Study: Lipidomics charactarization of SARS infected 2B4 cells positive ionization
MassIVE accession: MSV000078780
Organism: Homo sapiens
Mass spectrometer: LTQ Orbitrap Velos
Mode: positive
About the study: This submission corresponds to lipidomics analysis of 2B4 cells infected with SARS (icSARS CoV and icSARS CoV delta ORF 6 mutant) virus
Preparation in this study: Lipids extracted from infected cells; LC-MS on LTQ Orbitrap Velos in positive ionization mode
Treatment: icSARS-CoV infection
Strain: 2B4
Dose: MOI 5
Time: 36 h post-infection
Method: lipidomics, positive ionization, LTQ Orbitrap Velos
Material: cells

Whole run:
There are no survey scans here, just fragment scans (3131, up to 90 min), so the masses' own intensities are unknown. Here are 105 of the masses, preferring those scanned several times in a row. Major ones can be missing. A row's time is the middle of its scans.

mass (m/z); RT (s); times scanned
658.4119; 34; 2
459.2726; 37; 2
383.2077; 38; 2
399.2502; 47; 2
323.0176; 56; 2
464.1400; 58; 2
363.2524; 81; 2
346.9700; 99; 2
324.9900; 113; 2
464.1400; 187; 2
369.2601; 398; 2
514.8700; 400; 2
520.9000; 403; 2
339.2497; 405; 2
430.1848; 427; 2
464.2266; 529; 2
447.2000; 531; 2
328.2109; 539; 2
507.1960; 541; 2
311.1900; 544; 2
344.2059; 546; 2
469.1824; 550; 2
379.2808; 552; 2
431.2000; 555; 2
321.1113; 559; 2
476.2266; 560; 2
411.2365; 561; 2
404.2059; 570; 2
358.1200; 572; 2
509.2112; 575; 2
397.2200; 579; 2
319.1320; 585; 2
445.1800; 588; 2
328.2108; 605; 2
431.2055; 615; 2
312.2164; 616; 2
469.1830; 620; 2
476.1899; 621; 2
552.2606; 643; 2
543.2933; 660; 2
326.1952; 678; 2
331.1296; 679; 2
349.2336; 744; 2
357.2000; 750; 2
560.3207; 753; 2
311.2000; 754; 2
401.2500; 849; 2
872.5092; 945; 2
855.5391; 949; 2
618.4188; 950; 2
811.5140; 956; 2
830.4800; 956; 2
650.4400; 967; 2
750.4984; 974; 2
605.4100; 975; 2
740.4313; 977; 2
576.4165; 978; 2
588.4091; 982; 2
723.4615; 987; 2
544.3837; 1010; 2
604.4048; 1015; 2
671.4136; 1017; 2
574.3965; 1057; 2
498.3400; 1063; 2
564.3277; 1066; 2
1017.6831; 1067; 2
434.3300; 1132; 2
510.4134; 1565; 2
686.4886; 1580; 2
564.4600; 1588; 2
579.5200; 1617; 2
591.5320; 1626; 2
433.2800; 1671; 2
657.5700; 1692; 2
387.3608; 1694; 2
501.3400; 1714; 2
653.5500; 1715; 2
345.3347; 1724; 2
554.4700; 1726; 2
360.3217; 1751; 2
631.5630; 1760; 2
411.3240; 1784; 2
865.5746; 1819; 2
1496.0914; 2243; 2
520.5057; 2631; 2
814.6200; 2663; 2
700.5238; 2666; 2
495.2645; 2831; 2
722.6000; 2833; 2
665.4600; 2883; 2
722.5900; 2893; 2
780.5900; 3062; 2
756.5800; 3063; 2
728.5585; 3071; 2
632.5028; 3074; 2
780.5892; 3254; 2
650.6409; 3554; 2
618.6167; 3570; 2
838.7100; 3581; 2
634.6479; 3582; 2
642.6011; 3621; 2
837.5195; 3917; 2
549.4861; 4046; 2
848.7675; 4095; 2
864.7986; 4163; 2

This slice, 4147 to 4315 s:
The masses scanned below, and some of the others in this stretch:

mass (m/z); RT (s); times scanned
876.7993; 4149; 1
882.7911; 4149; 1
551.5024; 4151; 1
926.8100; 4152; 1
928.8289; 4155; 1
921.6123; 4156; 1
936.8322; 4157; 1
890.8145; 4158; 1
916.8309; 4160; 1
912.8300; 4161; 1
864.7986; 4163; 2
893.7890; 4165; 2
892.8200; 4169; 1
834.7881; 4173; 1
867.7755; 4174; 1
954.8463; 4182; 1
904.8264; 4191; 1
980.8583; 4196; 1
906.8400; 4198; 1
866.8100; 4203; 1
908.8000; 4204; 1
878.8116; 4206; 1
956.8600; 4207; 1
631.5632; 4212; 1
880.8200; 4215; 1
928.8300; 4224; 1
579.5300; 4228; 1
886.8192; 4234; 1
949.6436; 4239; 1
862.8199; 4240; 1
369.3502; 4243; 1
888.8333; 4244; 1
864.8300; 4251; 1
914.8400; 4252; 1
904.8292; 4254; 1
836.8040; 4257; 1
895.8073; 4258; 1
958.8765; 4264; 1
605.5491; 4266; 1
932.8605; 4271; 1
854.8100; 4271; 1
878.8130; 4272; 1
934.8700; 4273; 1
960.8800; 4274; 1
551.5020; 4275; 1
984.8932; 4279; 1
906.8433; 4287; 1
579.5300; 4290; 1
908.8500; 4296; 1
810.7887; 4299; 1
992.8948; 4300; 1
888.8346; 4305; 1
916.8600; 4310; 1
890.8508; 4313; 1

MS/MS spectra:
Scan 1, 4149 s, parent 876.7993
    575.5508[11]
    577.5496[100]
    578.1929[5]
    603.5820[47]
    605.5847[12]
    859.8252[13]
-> Ion formula probably C55H106NO6+. A better scan would help confirm this. Some main peaks are unassigned, so the spectrum may be mixed.

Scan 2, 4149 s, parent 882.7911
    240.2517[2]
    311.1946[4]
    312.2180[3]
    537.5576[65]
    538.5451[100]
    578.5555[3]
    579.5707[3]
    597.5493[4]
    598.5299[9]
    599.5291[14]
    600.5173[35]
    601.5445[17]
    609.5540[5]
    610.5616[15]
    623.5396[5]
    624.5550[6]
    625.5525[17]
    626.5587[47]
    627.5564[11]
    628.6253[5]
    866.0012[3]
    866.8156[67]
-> Ion formula probably C57H104NO5+. A better scan would help confirm this.

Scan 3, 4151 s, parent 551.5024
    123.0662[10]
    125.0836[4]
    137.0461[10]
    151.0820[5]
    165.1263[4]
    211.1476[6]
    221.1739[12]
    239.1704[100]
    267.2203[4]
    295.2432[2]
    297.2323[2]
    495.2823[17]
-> Composition C35H67O4+; not identified further. A better scan would help confirm this.

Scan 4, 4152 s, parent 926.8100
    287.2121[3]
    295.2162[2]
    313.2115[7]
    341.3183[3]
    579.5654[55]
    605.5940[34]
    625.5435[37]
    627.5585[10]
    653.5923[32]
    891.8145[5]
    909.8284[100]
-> Ion formula probably C59H108NO6+. A better scan would help confirm this.

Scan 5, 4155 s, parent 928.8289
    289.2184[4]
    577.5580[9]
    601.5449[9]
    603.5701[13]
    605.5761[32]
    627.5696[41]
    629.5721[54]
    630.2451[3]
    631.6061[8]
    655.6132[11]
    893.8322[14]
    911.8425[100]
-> Assigned product ions: 629.5721 C38H77O6+, 627.5696 C42H75O3+, 603.5701 C40H75O3+. Ion formula probably C59H110NO6+.

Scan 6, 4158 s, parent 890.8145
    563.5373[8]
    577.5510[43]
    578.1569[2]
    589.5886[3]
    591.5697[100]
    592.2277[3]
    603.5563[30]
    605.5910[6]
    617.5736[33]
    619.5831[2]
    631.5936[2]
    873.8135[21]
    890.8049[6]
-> Ion formula probably C56H108NO6+. A better scan would help confirm this.

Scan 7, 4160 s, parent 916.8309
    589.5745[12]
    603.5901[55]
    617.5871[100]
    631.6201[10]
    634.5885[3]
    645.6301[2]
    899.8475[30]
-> Composition C58H110NO6+; not identified further. A better scan would help confirm this.

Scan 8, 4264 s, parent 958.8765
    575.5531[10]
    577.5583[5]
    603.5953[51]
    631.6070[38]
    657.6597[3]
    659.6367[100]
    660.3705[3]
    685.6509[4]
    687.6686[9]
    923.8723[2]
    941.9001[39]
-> Ion formula probably C61H116NO6+.

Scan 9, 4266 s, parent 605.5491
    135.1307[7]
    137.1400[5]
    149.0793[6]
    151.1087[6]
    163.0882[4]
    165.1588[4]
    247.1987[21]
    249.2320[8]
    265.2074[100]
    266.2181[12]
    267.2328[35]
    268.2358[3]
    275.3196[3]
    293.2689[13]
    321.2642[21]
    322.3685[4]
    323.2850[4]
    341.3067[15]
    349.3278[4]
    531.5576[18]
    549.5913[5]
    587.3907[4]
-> Composition C39H73O4+; not identified further. A better scan would help confirm this.

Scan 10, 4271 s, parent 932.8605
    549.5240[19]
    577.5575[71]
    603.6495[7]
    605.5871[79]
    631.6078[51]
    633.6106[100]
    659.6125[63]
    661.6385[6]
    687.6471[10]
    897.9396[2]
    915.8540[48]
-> Assigned ions: 687.6471 C42H87O6+, 605.5871 C40H77O3+, 577.5575 C38H73O3+, 549.5240 C36H69O3+. Ion formula probably C59H114NO6+.

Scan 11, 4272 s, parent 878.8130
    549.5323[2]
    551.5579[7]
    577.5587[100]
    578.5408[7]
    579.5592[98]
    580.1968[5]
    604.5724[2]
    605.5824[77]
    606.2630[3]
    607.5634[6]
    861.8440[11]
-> Ion formula probably C55H108NO6+. A better scan would help confirm this.

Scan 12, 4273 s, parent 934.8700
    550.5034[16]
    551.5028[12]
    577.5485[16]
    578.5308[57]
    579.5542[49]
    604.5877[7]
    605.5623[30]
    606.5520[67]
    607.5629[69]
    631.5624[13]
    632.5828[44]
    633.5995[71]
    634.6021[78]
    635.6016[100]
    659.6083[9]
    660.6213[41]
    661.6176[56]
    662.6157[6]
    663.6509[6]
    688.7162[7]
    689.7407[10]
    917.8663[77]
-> Ion formula probably C59H114NO6+. The selected precursor is its M+2 isotope peak.

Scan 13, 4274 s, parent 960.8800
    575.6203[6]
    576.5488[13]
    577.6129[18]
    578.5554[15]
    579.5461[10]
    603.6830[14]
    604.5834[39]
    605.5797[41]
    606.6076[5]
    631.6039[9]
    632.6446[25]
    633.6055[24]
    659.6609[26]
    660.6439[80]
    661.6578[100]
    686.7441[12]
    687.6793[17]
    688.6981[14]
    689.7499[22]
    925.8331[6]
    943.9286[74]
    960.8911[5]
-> Ion formula probably C61H116NO6+. The selected precursor is its M+2 isotope peak.

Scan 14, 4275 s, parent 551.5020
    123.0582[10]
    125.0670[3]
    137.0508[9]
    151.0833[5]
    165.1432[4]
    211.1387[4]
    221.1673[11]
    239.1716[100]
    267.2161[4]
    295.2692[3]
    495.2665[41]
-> Composition C35H67O4+; not identified further. A better scan would help confirm this.

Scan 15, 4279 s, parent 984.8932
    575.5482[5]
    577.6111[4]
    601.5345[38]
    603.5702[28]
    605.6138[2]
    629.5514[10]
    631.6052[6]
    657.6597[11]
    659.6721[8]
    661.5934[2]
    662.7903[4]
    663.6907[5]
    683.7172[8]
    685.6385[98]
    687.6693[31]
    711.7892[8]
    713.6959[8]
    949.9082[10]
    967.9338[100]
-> Peaks explained: 629.5514 C41H73O4+, 603.5702 C40H75O3+. Composition C63H118NO6+; not identified further.

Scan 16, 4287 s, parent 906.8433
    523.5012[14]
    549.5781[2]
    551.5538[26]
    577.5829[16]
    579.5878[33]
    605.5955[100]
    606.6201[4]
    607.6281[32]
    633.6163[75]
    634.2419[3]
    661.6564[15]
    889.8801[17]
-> Ion formula probably C57H112NO6+.

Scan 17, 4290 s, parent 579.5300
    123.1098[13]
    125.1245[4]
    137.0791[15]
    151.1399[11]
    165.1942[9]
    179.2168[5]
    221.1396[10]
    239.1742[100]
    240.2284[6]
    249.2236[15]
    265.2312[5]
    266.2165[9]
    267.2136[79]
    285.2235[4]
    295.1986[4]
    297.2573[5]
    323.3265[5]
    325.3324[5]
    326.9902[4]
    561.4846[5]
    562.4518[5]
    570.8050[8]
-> Ion formula probably C37H71O4+. A better scan would help confirm this.

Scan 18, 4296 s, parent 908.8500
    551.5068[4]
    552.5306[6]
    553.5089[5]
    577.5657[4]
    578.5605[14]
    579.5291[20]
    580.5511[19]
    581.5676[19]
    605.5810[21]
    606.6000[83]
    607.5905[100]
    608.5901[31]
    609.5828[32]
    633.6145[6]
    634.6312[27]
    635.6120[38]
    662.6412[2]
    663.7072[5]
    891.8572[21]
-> Ion formula probably C57H112NO6+. The selected precursor is its M+2 isotope peak.

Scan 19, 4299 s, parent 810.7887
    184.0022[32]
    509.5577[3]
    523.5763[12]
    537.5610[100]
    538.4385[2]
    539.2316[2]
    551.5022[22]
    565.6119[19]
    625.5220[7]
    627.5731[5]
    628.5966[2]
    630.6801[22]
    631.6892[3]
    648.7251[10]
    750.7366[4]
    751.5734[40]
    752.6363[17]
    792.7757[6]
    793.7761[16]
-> Assigned product ions: 792.7757 C51H102NO4+, 537.5610 C36H73O2+. Ion formula probably C51H104NO5+.

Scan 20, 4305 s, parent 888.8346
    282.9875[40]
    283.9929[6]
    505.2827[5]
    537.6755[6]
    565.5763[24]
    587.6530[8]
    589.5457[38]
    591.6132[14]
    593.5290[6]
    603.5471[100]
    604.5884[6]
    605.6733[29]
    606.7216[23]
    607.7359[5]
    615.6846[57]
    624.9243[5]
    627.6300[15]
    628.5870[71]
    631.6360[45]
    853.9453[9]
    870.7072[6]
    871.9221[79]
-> Peaks explained: 631.6360 C43H83O2+, 628.5870 C38H78NO5+. Ion formula probably C57H110NO5+.

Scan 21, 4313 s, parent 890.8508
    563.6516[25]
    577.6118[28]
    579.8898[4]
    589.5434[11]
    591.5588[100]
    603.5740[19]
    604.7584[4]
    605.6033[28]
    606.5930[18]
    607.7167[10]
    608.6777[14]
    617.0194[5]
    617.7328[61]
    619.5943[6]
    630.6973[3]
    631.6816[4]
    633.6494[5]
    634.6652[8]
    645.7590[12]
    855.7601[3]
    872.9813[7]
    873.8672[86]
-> Composition C57H112NO5+; not identified further. A better scan would help confirm this.

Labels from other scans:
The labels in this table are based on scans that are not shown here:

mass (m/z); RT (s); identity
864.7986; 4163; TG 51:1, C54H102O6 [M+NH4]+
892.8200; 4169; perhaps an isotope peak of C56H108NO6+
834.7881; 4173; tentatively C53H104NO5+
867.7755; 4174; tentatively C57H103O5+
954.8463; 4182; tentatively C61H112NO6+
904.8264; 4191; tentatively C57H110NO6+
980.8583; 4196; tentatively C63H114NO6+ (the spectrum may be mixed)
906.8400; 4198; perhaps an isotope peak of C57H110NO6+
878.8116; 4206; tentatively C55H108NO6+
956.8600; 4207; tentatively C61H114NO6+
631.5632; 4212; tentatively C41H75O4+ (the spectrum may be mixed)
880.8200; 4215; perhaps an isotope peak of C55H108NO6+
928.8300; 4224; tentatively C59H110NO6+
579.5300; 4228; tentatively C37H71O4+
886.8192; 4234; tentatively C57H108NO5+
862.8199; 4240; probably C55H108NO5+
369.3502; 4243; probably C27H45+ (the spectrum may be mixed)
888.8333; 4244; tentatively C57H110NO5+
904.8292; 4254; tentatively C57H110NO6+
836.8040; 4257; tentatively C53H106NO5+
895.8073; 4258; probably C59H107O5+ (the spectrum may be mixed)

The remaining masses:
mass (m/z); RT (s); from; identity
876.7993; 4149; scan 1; tentatively C55H106NO6+ (the spectrum may be mixed)
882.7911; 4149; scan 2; tentatively C57H104NO5+
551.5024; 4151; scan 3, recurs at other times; probably C35H67O4+ (perhaps background, or a peak's tail)
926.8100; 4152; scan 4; tentatively C59H108NO6+
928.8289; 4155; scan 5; tentatively C59H110NO6+
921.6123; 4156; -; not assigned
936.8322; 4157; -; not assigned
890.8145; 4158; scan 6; tentatively C56H108NO6+
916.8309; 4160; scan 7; probably C58H110NO6+
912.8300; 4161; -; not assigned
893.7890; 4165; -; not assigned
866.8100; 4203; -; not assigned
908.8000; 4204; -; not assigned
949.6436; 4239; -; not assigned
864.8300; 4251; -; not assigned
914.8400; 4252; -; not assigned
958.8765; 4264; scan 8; tentatively C61H116NO6+
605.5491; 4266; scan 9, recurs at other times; probably C39H73O4+ (perhaps background, or a peak's tail)
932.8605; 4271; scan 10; tentatively C59H114NO6+
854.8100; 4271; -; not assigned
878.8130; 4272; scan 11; tentatively C55H108NO6+
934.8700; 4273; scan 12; perhaps an isotope peak of C59H114NO6+
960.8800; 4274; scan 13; perhaps an isotope peak of C61H116NO6+
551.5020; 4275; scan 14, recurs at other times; probably C35H67O4+ (perhaps background, or a peak's tail)
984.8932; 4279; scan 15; probably C63H118NO6+
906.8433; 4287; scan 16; tentatively C57H112NO6+
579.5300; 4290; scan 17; tentatively C37H71O4+
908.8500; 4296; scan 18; perhaps an isotope peak of C57H112NO6+
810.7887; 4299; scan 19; tentatively C51H104NO5+
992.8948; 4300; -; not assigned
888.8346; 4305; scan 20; tentatively C57H110NO5+
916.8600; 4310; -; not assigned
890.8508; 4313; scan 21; probably C57H112NO5+